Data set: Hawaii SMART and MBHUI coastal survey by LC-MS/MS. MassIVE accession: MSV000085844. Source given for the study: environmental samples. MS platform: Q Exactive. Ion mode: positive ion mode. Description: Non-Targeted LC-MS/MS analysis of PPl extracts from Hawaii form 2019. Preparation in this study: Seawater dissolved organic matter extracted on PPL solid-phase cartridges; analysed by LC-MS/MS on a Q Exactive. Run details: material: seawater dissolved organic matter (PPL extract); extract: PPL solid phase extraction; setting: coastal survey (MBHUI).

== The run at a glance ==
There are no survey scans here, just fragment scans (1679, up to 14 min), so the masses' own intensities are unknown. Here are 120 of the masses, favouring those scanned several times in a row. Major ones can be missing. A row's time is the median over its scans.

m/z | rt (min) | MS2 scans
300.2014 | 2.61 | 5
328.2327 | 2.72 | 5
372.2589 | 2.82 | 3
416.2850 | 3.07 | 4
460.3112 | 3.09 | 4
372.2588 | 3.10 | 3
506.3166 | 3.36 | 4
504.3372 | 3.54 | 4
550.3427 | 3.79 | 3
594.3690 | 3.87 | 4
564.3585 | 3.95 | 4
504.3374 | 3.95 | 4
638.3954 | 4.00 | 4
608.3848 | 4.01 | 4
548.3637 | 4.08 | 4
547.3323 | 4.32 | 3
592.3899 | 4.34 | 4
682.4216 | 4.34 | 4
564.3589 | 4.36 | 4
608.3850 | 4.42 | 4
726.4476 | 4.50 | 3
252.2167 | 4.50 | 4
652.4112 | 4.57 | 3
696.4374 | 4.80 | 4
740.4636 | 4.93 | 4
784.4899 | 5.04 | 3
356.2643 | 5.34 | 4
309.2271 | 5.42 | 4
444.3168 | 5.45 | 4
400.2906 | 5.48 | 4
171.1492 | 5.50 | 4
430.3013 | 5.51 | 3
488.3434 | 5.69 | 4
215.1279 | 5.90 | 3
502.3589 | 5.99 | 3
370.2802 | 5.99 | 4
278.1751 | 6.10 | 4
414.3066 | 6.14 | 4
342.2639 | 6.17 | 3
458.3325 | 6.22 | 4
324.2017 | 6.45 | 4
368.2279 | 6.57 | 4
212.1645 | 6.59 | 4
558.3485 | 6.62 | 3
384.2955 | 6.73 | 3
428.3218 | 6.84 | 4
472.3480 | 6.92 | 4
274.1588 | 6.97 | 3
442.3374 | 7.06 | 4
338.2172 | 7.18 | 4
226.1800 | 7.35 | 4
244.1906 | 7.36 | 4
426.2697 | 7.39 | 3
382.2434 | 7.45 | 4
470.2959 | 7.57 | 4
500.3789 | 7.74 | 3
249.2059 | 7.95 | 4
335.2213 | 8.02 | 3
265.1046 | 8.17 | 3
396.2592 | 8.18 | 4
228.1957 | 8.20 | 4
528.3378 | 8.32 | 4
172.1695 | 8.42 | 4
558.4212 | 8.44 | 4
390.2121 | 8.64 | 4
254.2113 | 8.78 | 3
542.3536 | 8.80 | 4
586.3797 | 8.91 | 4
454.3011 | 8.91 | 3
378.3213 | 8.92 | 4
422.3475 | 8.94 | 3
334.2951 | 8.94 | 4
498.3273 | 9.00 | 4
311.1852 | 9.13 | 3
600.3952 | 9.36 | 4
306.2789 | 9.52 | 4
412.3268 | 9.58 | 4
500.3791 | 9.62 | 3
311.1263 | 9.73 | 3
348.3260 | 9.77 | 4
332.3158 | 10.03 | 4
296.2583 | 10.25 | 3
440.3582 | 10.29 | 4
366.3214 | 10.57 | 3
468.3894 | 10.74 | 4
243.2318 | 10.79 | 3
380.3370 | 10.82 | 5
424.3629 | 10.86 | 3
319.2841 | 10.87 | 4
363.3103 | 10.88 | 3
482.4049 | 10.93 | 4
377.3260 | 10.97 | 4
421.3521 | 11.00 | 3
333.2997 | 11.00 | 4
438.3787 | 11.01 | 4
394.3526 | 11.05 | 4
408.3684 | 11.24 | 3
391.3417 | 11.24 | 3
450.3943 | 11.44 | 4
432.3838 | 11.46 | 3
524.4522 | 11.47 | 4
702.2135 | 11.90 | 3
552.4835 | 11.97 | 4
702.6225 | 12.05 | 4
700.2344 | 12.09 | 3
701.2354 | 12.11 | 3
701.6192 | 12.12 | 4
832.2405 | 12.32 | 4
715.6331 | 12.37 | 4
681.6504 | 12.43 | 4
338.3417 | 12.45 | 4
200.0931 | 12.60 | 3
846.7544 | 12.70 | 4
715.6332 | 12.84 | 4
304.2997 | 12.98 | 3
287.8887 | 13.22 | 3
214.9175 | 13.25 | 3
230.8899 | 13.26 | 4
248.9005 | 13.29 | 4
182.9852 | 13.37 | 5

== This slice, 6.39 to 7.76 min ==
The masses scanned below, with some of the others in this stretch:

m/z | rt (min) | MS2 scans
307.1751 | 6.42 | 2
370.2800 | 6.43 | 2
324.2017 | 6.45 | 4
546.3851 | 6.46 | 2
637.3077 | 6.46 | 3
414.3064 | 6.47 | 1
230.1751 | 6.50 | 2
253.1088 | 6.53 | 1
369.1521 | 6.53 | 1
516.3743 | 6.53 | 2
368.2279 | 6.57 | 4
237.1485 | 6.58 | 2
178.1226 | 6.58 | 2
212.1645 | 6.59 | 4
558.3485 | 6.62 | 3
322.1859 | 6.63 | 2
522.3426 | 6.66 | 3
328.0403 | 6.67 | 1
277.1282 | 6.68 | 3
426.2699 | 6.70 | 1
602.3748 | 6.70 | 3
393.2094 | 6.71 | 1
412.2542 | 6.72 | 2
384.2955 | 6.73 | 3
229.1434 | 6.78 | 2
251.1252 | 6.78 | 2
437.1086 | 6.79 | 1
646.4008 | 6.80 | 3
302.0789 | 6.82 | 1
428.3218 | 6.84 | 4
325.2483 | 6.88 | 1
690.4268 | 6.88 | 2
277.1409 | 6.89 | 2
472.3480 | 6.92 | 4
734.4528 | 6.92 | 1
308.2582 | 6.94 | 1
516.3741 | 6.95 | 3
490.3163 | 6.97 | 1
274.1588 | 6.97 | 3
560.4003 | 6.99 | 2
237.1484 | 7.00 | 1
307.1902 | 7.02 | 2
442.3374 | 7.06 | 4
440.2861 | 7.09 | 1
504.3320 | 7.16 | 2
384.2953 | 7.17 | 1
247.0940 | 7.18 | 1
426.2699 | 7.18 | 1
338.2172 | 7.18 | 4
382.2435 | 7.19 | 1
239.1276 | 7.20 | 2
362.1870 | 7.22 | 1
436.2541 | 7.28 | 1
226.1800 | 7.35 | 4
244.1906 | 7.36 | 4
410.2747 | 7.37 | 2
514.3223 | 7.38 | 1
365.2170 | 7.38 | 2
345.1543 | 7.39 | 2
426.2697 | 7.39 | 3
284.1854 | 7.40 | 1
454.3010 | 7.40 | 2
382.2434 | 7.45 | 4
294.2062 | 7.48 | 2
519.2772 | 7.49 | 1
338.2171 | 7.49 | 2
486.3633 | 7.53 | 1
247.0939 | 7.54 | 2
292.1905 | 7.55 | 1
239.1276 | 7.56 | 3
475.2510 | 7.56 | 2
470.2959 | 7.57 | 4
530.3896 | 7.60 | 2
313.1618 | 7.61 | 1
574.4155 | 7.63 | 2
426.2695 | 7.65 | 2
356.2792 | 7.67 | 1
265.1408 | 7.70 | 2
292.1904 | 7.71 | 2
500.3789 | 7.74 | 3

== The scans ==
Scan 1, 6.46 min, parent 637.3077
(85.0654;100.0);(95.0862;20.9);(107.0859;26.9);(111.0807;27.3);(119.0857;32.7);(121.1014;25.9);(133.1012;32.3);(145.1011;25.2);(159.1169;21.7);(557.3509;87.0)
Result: Low-mass fragments fit 159.1169 C12H15+, 133.1012 C10H13+, 121.1014 C9H13+, 119.0857 C9H11+, 111.0807 C7H11O+, 107.0859 C8H11+, 95.0862 C7H11+, 85.0654 C5H9O+. Candidate ion formulas, none certain: C30H53O10S2+, score 0.31.

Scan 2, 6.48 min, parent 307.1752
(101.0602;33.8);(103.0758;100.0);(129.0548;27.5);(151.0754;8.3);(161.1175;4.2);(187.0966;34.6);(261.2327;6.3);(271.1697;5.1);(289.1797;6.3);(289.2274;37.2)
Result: Likely formula C14H26O7 ([M+H]+, ion C14H27O7+). (p = 0.78).
Annotated peaks: m/z 187.0966 C9H15O4+ (C5H12O3 lost); m/z 161.1175 C8H17O3+ (C6H10O4 lost); m/z 151.0754 C9H11O2+; m/z 129.0548 C6H9O3+ (C8H18O4 lost); m/z 103.0758 C5H11O2+; m/z 101.0602 C5H9O2+

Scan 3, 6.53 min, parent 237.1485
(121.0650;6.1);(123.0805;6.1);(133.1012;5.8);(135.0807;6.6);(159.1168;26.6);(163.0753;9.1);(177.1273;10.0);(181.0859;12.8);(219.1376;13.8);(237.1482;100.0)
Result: Likely formula C14H20O3 ([M+H]+, ion C14H21O3+). (p = 0.90).
Annotated peaks: m/z 237.1482 C14H21O3+ (precursor); m/z 181.0859 C10H13O3+ (C4H8 lost); m/z 177.1273 C12H17O+ (C2H4O2 lost); m/z 163.0753 C10H11O2+ (C4H10O lost); m/z 159.1168 C12H15+ (C2H6O3 lost); m/z 135.0807 C9H11O+ (C5H10O2 lost); m/z 133.1012 C10H13+ (C4H8O3 lost); m/z 123.0805 C8H11O+ (C6H10O2 lost); m/z 121.0650 C8H9O+ (C6H12O2 lost)

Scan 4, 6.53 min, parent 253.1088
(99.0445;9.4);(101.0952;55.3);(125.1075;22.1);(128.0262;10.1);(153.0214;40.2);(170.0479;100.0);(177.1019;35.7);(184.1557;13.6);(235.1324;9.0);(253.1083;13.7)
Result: Low-mass fragments fit 125.1075 C7H13N2+, 99.0445 C5H7O2+. Candidate ion formulas, none certain: C14H13N4O+, score 0.29.

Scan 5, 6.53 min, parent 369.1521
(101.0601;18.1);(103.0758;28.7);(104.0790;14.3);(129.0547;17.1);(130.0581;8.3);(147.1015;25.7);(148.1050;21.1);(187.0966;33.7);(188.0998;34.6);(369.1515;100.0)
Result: Likely formula C16H26O8 ([M+Na]+, ion C16H26NaO8+). Another ion of the same compound would help confirm this. (p = 0.85).
Annotated peaks: m/z 369.1515 C16H26NaO8+ (precursor); m/z 187.0966 C9H15O4+ (C7H11NaO4 lost); m/z 147.1015 C7H15O3+; m/z 129.0547 C6H9O3+; m/z 103.0758 C5H11O2+; m/z 101.0601 C5H9O2+

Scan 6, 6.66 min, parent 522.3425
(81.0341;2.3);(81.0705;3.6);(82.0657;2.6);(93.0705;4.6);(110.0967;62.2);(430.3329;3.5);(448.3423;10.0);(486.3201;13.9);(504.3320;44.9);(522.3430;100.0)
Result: Likely formula C29H47NO7 ([M+H]+, ion C29H48NO7+). (p = 0.89).
Annotated peaks: m/z 522.3430 C29H48NO7+ (precursor); m/z 448.3423 C27H46NO4+ (C2H2O3 lost); m/z 430.3329 C27H44NO3+ (C2H4O4 lost); m/z 110.0967 C7H12N+; m/z 93.0705 C7H9+; m/z 82.0657 C5H8N+; m/z 81.0705 C6H9+

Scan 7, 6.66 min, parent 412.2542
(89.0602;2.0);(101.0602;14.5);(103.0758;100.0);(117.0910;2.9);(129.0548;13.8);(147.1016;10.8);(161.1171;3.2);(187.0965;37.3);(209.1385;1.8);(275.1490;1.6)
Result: Tentative composition C18H38NO9+. (p = 0.51).
Annotated peaks: m/z 187.0965 C9H15O4+; m/z 147.1016 C7H15O3+; m/z 129.0548 C6H9O3+; m/z 103.0758 C5H11O2+; m/z 101.0602 C5H9O2+

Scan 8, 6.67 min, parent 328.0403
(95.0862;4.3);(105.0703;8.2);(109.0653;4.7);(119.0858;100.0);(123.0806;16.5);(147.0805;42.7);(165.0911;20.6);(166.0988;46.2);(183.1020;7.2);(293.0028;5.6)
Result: Low-mass fragments fit 123.0806 C8H11O+, 119.0858 C9H11+, 105.0703 C8H9+.

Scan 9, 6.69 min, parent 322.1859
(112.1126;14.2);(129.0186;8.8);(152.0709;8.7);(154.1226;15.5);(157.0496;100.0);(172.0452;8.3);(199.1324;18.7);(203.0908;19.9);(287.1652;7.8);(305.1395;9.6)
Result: Likely formula C14H24O7 ([M+NH4]+, ion C14H28NO7+). A better scan would help confirm this. (p = 0.85).
Annotated peaks: m/z 172.0452 C3H10NO7+ (C11H18 lost); m/z 157.0496 C7H9O4+; m/z 154.1226 C9H16NO+ (C5H12O6 lost); m/z 152.0709 C8H10NO2+; m/z 129.0186 C5H5O4+

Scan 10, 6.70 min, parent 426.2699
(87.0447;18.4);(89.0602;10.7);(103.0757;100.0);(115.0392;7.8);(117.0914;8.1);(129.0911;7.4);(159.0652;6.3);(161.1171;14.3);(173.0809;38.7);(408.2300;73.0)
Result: Tentative composition C19H40NO9+. The call may need more than this one scan. (p = 0.71).
Annotated peaks: m/z 173.0809 C8H13O4+; m/z 161.1171 C8H17O3+; m/z 159.0652 C7H11O4+; m/z 129.0911 C7H13O2+; m/z 117.0914 C6H13O2+; m/z 115.0392 C5H7O3+; m/z 103.0757 C5H11O2+; m/z 89.0602 C4H9O2+; m/z 87.0447 C4H7O2+

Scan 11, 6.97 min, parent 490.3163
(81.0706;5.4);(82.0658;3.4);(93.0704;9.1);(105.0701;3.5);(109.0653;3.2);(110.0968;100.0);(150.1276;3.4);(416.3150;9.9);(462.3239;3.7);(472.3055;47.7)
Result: Low-mass fragments fit 110.0968 C7H12N+, 93.0704 C7H9+, 81.0706 C6H9+.

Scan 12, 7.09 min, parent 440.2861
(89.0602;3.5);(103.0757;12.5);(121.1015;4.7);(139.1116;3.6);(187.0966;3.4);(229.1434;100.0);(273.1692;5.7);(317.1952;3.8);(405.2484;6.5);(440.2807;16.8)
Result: Likely formula C20H38O9 ([M+NH4]+, ion C20H42NO9+). (p = 0.85).
Candidates for C20H38O9 [M+NH4]+, with the chance of each: O=C(O)CCCCCCCCC(=O)OCCOCCOCCOCCOCCO 0.48; something else 0.52
Annotated peaks: m/z 229.1434 C12H21O4+; m/z 121.1015 C9H13+; m/z 103.0757 C5H11O2+

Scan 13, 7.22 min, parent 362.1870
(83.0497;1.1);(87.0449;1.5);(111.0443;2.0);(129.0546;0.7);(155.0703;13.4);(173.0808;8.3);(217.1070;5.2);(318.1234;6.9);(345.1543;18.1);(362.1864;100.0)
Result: Low-mass fragments fit 155.0703 C8H11O3+, 111.0443 C6H7O2+, 83.0497 C5H7O+.

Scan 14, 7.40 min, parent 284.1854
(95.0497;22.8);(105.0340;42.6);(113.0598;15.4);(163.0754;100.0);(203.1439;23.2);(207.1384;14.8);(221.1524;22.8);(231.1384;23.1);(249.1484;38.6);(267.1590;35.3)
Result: Likely formula C15H22O4 ([M+NH4]+, ion C15H26NO4+). (p = 0.95).
Annotated peaks: m/z 267.1590 C15H23O4+ (NH3 lost); m/z 249.1484 C15H21O3+ (H2O + NH3 lost); m/z 231.1384 C15H19O2+ (2 H2O + NH3 lost); m/z 207.1384 C13H19O2+ (C2H7NO2 lost); m/z 203.1439 C14H19O+; m/z 113.0598 C6H9O2+ (C9H17NO2 lost); m/z 105.0340 C7H5O+; m/z 95.0497 C6H7O+ (C9H19NO3 lost)

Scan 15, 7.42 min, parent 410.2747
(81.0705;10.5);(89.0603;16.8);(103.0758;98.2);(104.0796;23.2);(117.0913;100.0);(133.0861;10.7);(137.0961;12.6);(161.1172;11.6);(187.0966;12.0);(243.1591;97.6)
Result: Tentative composition C19H40NO8+. The call may need more than this one scan. (p = 0.58).
Annotated peaks: m/z 187.0966 C9H15O4+; m/z 161.1172 C8H17O3+; m/z 137.0961 C9H13O+; m/z 133.0861 C6H13O3+; m/z 117.0913 C6H13O2+; m/z 103.0758 C5H11O2+; m/z 89.0603 C4H9O2+; m/z 81.0705 C6H9+

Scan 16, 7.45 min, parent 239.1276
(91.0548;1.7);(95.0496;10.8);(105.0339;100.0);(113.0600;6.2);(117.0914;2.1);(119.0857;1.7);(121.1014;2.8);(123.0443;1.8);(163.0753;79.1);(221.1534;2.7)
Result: Likely formula C13H18O4 ([M+H]+, ion C13H19O4+). (p = 0.99).
Annotated peaks: m/z 163.0753 C10H11O2+ (C3H8O2 lost); m/z 113.0600 C6H9O2+ (C7H10O2 lost); m/z 105.0339 C7H5O+ (C6H14O3 lost); m/z 95.0496 C6H7O+ (C7H12O3 lost)

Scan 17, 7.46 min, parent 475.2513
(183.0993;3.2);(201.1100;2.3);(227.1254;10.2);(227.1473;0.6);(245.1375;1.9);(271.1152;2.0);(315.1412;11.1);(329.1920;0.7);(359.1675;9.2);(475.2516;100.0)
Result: Composition C21H40NaO10+; not identified further. Another ion of the same compound would help confirm this.

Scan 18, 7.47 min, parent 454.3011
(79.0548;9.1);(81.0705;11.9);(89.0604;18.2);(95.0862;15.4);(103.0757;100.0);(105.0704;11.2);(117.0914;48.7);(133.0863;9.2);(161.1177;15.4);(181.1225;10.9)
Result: Tentative composition C21H44NO9+. (p = 0.58).
Annotated peaks: m/z 181.1225 C11H17O2+; m/z 161.1177 C8H17O3+; m/z 133.0863 C6H13O3+; m/z 117.0914 C6H13O2+; m/z 105.0704 C8H9+; m/z 103.0757 C5H11O2+; m/z 95.0862 C7H11+; m/z 89.0604 C4H9O2+; m/z 81.0705 C6H9+; m/z 79.0548 C6H7+

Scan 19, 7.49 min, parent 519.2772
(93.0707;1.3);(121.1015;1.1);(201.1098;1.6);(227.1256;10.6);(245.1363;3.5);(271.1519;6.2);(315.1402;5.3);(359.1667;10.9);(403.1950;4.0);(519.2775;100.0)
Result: Likely formula C23H44O11 ([M+Na]+, ion C23H44NaO11+). Another ion of the same compound would help confirm this. (p = 0.86).
Annotated peaks: m/z 519.2775 C23H44NaO11+ (precursor); m/z 403.1950 C17H32NaO9+ (C6H12O2 lost); m/z 271.1519 C12H24NaO5+; m/z 245.1363 C10H22NaO5+; m/z 227.1256 C10H20NaO4+; m/z 201.1098 C8H18NaO4+; m/z 121.1015 C9H13+; m/z 93.0707 C7H9+

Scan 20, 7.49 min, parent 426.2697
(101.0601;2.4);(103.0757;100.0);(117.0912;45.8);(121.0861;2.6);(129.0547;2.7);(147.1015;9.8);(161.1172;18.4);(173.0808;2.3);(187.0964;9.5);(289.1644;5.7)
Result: Likely formula C19H36O9 ([M+NH4]+, ion C19H40NO9+). (p = 0.99).
Annotated peaks: m/z 187.0964 C9H15O4+; m/z 161.1172 C8H17O3+; m/z 147.1015 C7H15O3+; m/z 117.0912 C6H13O2+; m/z 103.0757 C5H11O2+

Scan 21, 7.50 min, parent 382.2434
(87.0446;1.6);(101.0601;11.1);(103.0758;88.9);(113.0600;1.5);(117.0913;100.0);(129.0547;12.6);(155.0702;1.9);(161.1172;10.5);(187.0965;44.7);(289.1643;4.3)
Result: Likely formula C17H32O8 ([M+NH4]+, ion C17H36NO8+). (p = 0.95).
Annotated peaks: m/z 187.0965 C9H15O4+; m/z 161.1172 C8H17O3+; m/z 129.0547 C6H9O3+; m/z 117.0913 C6H13O2+; m/z 103.0758 C5H11O2+; m/z 101.0601 C5H9O2+

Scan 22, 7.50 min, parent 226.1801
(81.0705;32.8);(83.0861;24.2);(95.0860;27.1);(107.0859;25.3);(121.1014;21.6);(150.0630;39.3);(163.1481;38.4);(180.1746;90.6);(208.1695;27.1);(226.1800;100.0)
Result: Composition C13H24NO2+; not identified further. (p = 1.00).
Annotated peaks: m/z 226.1800 C13H24NO2+ (precursor); m/z 208.1695 C13H22NO+ (H2O lost); m/z 180.1746 C12H22N+ (CH2O2 lost); m/z 163.1481 C12H19+ (CH5NO2 lost); m/z 121.1014 C9H13+ (C4H11NO2 lost); m/z 107.0859 C8H11+ (C5H13NO2 lost); m/z 95.0860 C7H11+ (C6H13NO2 lost); m/z 83.0861 C6H11+ (C7H13NO2 lost); m/z 81.0705 C6H9+ (C7H15NO2 lost)

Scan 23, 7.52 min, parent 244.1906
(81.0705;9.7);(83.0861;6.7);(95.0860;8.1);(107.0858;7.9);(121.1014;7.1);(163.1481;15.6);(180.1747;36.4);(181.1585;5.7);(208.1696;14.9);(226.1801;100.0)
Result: Likely formula C13H25NO3 ([M+H]+, ion C13H26NO3+). (p = 0.99).
Candidates for C13H25NO3 [M+H]+, with the chance of each: 13-amino-13-oxotridecanoic acid, NC(=O)CCCCCCCCCCCC(=O)O (in silico) 0.21; something else 0.79
Annotated peaks: m/z 226.1801 C13H24NO2+ (H2O lost); m/z 208.1696 C13H22NO+ (2 H2O lost); m/z 181.1585 C12H21O+ (CH5NO2 lost); m/z 180.1747 C12H22N+ (CH2O2 + H2O lost); m/z 163.1481 C12H19+; m/z 121.1014 C9H13+; m/z 107.0858 C8H11+; m/z 95.0860 C7H11+ (C6H15NO3 lost); m/z 83.0861 C6H11+ (C7H15NO3 lost); m/z 81.0705 C6H9+ (C7H17NO3 lost)

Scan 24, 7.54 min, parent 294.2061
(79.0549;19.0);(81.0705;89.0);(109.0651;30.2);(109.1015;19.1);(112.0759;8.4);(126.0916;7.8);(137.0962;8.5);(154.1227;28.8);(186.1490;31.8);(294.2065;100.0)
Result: Composition C17H28NO3+; not identified further. (p = 0.99).
Annotated peaks: m/z 294.2065 C17H28NO3+ (precursor); m/z 186.1490 C10H20NO2+ (C7H8O lost); m/z 154.1227 C9H16NO+ (C8H12O2 lost); m/z 137.0962 C9H13O+ (C8H15NO2 lost); m/z 126.0916 C7H12NO+ (C10H16O2 lost); m/z 112.0759 C6H10NO+ (C11H18O2 lost); m/z 109.1015 C8H13+ (C9H15NO3 lost); m/z 109.0651 C7H9O+ (C10H19NO2 lost); m/z 81.0705 C6H9+; m/z 79.0549 C6H7+

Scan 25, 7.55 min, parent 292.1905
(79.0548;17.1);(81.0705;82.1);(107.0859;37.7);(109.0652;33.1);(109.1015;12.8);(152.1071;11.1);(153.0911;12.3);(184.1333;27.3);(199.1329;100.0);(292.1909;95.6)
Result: Composition C17H26NO3+; not identified further. (p = 0.97).
Annotated peaks: m/z 292.1909 C17H26NO3+ (precursor); m/z 199.1329 C11H19O3+ (C6H7N lost); m/z 184.1333 C10H18NO2+ (C7H8O lost); m/z 153.0911 C9H13O2+ (C8H13NO lost); m/z 152.1071 C9H14NO+ (C8H12O2 lost); m/z 109.1015 C8H13+ (C9H13NO3 lost); m/z 109.0652 C7H9O+ (C10H17NO2 lost); m/z 107.0859 C8H11+ (C9H15NO3 lost); m/z 81.0705 C6H9+; m/z 79.0548 C6H7+

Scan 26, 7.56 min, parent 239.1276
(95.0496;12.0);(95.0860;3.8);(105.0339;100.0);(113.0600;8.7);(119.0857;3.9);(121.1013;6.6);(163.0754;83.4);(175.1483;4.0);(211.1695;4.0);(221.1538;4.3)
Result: Likely formula C13H18O4 ([M+H]+, ion C13H19O4+). (p = 0.98).
Annotated peaks: m/z 163.0754 C10H11O2+ (C3H8O2 lost); m/z 121.1013 C9H13+ (C4H6O4 lost); m/z 113.0600 C6H9O2+ (C7H10O2 lost); m/z 105.0339 C7H5O+ (C6H14O3 lost); m/z 95.0496 C6H7O+ (C7H12O3 lost)

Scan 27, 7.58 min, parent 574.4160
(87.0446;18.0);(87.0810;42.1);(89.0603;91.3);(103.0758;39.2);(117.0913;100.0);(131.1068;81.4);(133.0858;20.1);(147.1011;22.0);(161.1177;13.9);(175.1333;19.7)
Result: Likely formula C27H56O11 ([M+NH4]+, ion C27H60NO11+). (p = 0.96).
Candidates for C27H56O11 [M+NH4]+, with the chance of each: CCCCOCCOCCOCCOCCOCCOCCOCCOCCOCCOCCOCCC 0.16; CCCCOCCOCCOCCOCCOCCOCCOCCOCCOCCOCCOC(C)C 0.07; something else 0.77
Annotated peaks: m/z 175.1333 C9H19O3+; m/z 161.1177 C8H17O3+; m/z 147.1011 C7H15O3+; m/z 133.0858 C6H13O3+; m/z 131.1068 C7H15O2+; m/z 117.0913 C6H13O2+; m/z 103.0758 C5H11O2+; m/z 89.0603 C4H9O2+; m/z 87.0810 C5H11O+; m/z 87.0446 C4H7O2+

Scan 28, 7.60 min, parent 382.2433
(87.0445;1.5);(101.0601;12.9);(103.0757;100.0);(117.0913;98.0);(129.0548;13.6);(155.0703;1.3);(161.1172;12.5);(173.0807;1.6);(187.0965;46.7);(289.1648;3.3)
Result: Likely formula C17H32O8 ([M+NH4]+, ion C17H36NO8+). (p = 0.95).
Annotated peaks: m/z 187.0965 C9H15O4+; m/z 161.1172 C8H17O3+; m/z 129.0548 C6H9O3+; m/z 117.0913 C6H13O2+; m/z 103.0757 C5H11O2+; m/z 101.0601 C5H9O2+

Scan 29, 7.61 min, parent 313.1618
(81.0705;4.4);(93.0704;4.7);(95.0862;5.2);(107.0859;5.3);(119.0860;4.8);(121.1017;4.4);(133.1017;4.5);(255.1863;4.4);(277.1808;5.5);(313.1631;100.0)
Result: Tentative composition C14H26NaO6+. The call may need more than this one scan. (p = 0.50).
Annotated peaks: m/z 313.1631 C14H26NaO6+ (precursor); m/z 133.1017 C10H13+; m/z 121.1017 C9H13+; m/z 119.0860 C9H11+; m/z 107.0859 C8H11+; m/z 95.0862 C7H11+; m/z 93.0704 C7H9+; m/z 81.0705 C6H9+

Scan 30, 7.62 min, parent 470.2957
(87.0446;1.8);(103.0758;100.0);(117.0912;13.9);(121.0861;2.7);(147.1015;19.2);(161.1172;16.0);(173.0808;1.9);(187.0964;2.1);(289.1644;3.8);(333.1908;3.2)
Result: Likely formula C21H40O10 ([M+NH4]+, ion C21H44NO10+). (p = 0.99).
Annotated peaks: m/z 161.1172 C8H17O3+; m/z 147.1015 C7H15O3+; m/z 117.0912 C6H13O2+; m/z 103.0758 C5H11O2+

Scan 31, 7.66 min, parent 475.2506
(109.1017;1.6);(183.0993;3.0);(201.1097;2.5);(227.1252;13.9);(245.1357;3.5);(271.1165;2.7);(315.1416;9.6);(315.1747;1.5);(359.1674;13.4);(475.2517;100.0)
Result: Elutes with scan 30, and the two masses fit one molecule, C21H40O10, as [M+NH4]+ there and [M+Na]+ here. The ion is then C21H40NaO10+.
Annotated peaks: m/z 475.2517 C21H40NaO10+ (precursor); m/z 315.1416 C13H24NaO7+ (C8H16O3 lost); m/z 271.1165 C11H20NaO6+; m/z 227.1252 C10H20NaO4+; m/z 201.1097 C8H18NaO4+; m/z 183.0993 C8H16NaO3+; m/z 109.1017 C8H13+

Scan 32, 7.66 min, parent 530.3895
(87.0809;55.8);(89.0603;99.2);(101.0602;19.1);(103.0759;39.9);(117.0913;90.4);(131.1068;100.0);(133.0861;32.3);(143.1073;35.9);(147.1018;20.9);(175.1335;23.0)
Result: Likely formula C25H52O10 ([M+NH4]+, ion C25H56NO10+). (p = 0.95).
Candidates for C25H52O10 [M+NH4]+, with the chance of each: CCCCOCCOCCOCCOCCOCCOCCOCCOCCOCCOC(C)C 0.16; CCCCOCCOCCOCCOCCOCCOCCOCCOCCOCCOCCC (in silico) 0.05; something else 0.79
Annotated peaks: m/z 175.1335 C9H19O3+; m/z 147.1018 C7H15O3+; m/z 143.1073 C8H15O2+; m/z 133.0861 C6H13O3+; m/z 131.1068 C7H15O2+; m/z 117.0913 C6H13O2+; m/z 103.0759 C5H11O2+; m/z 101.0602 C5H9O2+; m/z 89.0603 C4H9O2+; m/z 87.0809 C5H11O+

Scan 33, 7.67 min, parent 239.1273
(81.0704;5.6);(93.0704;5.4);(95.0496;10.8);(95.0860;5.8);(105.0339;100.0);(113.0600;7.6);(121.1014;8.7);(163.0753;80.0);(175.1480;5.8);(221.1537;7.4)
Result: Likely formula C13H18O4 ([M+H]+, ion C13H19O4+). (p = 0.96).
Annotated peaks: m/z 163.0753 C10H11O2+ (C3H8O2 lost); m/z 121.1014 C9H13+ (C4H6O4 lost); m/z 113.0600 C6H9O2+ (C7H10O2 lost); m/z 105.0339 C7H5O+ (C6H14O3 lost); m/z 95.0860 C7H11+ (C6H8O4 lost); m/z 95.0496 C6H7O+ (C7H12O3 lost); m/z 93.0704 C7H9+ (C6H10O4 lost); m/z 81.0704 C6H9+ (C7H10O4 lost)

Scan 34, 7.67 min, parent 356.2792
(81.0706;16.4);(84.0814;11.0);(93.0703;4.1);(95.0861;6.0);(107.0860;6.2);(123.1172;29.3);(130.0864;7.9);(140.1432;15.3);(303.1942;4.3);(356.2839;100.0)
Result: Low-mass fragments fit 130.0864 C6H12NO2+, 123.1172 C9H15+, 107.0860 C8H11+, 95.0861 C7H11+, 93.0703 C7H9+, 84.0814 C5H10N+, 81.0706 C6H9+. Possible markers: 84.0814 (lysine or pipecolate immonium).

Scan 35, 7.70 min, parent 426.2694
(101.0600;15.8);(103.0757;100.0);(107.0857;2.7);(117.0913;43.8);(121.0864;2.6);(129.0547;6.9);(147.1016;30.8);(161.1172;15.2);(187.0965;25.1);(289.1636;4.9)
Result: Likely formula C19H36O9 ([M+NH4]+, ion C19H40NO9+). (p = 0.97).
Annotated peaks: m/z 187.0965 C9H15O4+; m/z 161.1172 C8H17O3+; m/z 147.1016 C7H15O3+; m/z 129.0547 C6H9O3+; m/z 117.0913 C6H13O2+; m/z 103.0757 C5H11O2+; m/z 101.0600 C5H9O2+

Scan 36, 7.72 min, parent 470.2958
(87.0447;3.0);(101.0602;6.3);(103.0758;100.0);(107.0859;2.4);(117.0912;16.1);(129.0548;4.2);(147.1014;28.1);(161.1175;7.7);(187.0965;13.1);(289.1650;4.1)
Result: Likely formula C21H40O10 ([M+NH4]+, ion C21H44NO10+). (p = 0.98).
Annotated peaks: m/z 187.0965 C9H15O4+; m/z 161.1175 C8H17O3+; m/z 147.1014 C7H15O3+; m/z 129.0548 C6H9O3+; m/z 117.0912 C6H13O2+; m/z 103.0758 C5H11O2+; m/z 101.0602 C5H9O2+

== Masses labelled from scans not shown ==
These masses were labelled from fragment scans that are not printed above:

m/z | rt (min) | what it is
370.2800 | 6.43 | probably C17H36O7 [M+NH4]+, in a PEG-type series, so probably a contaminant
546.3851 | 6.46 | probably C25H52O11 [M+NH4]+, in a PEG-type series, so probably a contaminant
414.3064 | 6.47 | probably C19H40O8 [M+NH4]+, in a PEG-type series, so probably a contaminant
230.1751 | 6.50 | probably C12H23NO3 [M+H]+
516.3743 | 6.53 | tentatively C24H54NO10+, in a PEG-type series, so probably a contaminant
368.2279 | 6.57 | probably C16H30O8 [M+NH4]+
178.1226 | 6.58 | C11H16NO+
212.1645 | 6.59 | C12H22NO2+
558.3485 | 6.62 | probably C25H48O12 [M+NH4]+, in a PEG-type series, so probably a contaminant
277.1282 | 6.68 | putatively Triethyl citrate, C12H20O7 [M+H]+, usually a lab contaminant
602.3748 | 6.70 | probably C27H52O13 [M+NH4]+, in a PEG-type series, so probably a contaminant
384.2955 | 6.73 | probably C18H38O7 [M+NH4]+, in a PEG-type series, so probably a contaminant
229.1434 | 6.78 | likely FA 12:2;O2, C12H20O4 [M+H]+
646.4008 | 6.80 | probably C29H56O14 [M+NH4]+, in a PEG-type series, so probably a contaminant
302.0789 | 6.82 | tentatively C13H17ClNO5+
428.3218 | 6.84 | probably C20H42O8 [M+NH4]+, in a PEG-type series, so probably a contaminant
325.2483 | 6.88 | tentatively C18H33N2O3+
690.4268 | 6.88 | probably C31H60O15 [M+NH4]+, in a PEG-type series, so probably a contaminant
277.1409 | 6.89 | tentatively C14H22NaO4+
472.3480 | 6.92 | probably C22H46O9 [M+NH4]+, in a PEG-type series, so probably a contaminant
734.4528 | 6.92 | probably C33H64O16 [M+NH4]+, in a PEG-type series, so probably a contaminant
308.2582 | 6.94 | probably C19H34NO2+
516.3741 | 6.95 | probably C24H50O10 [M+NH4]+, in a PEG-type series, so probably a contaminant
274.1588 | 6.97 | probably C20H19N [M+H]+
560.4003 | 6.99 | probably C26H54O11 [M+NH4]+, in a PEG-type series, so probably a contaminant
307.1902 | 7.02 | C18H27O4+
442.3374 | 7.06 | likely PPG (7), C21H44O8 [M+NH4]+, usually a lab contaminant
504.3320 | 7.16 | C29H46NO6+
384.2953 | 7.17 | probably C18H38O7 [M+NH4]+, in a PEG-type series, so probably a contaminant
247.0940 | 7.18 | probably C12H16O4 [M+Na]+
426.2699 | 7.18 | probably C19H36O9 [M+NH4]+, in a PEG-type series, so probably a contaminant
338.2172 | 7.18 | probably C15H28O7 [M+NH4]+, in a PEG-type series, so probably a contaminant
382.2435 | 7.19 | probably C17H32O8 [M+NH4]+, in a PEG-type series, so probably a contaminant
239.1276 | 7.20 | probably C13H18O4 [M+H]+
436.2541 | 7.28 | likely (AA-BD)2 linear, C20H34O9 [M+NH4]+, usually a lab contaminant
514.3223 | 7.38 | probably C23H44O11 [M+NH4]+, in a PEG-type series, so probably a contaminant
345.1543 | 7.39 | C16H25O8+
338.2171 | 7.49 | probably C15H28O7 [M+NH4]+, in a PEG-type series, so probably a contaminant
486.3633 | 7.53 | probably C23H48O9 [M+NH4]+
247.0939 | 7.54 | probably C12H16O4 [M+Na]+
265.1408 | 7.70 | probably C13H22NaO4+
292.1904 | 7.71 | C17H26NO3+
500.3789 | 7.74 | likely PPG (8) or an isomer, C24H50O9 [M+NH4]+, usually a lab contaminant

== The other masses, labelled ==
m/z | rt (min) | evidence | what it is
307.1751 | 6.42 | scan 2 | probably C14H26O7 [M+H]+
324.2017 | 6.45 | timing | probably [M+NH4]+ of the molecule that gives 307.1751 (C14H26O7)
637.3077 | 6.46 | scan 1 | unassigned
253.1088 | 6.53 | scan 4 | unassigned
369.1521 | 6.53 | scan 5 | probably C16H26O8 [M+Na]+
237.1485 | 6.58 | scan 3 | probably C14H20O3 [M+H]+
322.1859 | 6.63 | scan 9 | probably C14H24O7 [M+NH4]+
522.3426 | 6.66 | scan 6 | probably C29H47NO7 [M+H]+
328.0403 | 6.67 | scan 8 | unassigned
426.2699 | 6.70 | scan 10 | tentatively C19H40NO9+, in a PEG-type series, so probably a contaminant
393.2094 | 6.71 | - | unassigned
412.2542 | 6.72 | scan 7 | tentatively C18H38NO9+
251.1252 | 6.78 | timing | probably [M+Na]+ of the molecule that gives 229.1434 (likely FA 12:2;O2)
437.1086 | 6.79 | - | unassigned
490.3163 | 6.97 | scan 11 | unassigned
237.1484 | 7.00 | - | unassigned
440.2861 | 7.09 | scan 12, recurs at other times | probably C20H38O9 [M+NH4]+ (perhaps background, or a peak's tail)
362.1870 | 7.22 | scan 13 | unassigned
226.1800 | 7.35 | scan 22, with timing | probably [M+H-H2O]+ of the molecule that gives 244.1906 (C13H25NO3)
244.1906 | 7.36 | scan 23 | probably C13H25NO3 [M+H]+
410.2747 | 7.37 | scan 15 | tentatively C19H40NO8+
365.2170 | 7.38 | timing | probably [M+H]+ of the molecule that gives 382.2434 (C17H32O8), in a PEG-type series, so probably a contaminant
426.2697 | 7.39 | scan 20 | probably C19H36O9 [M+NH4]+, in a PEG-type series, so probably a contaminant
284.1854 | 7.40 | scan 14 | probably C15H22O4 [M+NH4]+
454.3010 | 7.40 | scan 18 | tentatively C21H44NO9+
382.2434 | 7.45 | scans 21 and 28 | probably C17H32O8 [M+NH4]+, in a PEG-type series, so probably a contaminant
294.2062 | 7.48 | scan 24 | C17H28NO3+
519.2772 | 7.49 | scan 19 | probably C23H44O11 [M+Na]+
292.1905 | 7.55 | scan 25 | C17H26NO3+
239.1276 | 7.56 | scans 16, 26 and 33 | probably C13H18O4 [M+H]+
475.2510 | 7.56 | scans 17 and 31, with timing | probably [M+Na]+ of the molecule that gives 470.2959 (C21H40O10), in a PEG-type series, so probably a contaminant
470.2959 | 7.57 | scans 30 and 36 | probably C21H40O10 [M+NH4]+, in a PEG-type series, so probably a contaminant
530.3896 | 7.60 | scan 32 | probably C25H52O10 [M+NH4]+
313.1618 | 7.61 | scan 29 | tentatively C14H26NaO6+
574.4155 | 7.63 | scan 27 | probably C27H56O11 [M+NH4]+
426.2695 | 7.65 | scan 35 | probably C19H36O9 [M+NH4]+, in a PEG-type series, so probably a contaminant
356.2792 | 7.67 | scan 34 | unassigned

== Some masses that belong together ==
- At 6.42 min, 2 masses probably come from one molecule, C14H26O7: 307.1751 [M+H]+ and 324.2017 [M+NH4]+.
- At 6.78 min, 2 masses probably come from one molecule, likely FA 12:2;O2 (C12H20O4): 229.1434 [M+H]+ and 251.1252 [M+Na]+.
- At 7.36 min, 2 masses probably come from one molecule, C13H25NO3: 244.1906 [M+H]+ and 226.1800 [M+H-H2O]+.
- At 7.45 min, 2 masses probably come from one molecule, C17H32O8, in a PEG-type series, so probably a contaminant: 382.2434 [M+NH4]+ and 365.2170 [M+H]+.
- At 7.57 min, 2 masses probably come from one molecule, C21H40O10, in a PEG-type series, so probably a contaminant: 470.2959 [M+NH4]+ and 475.2510 [M+Na]+.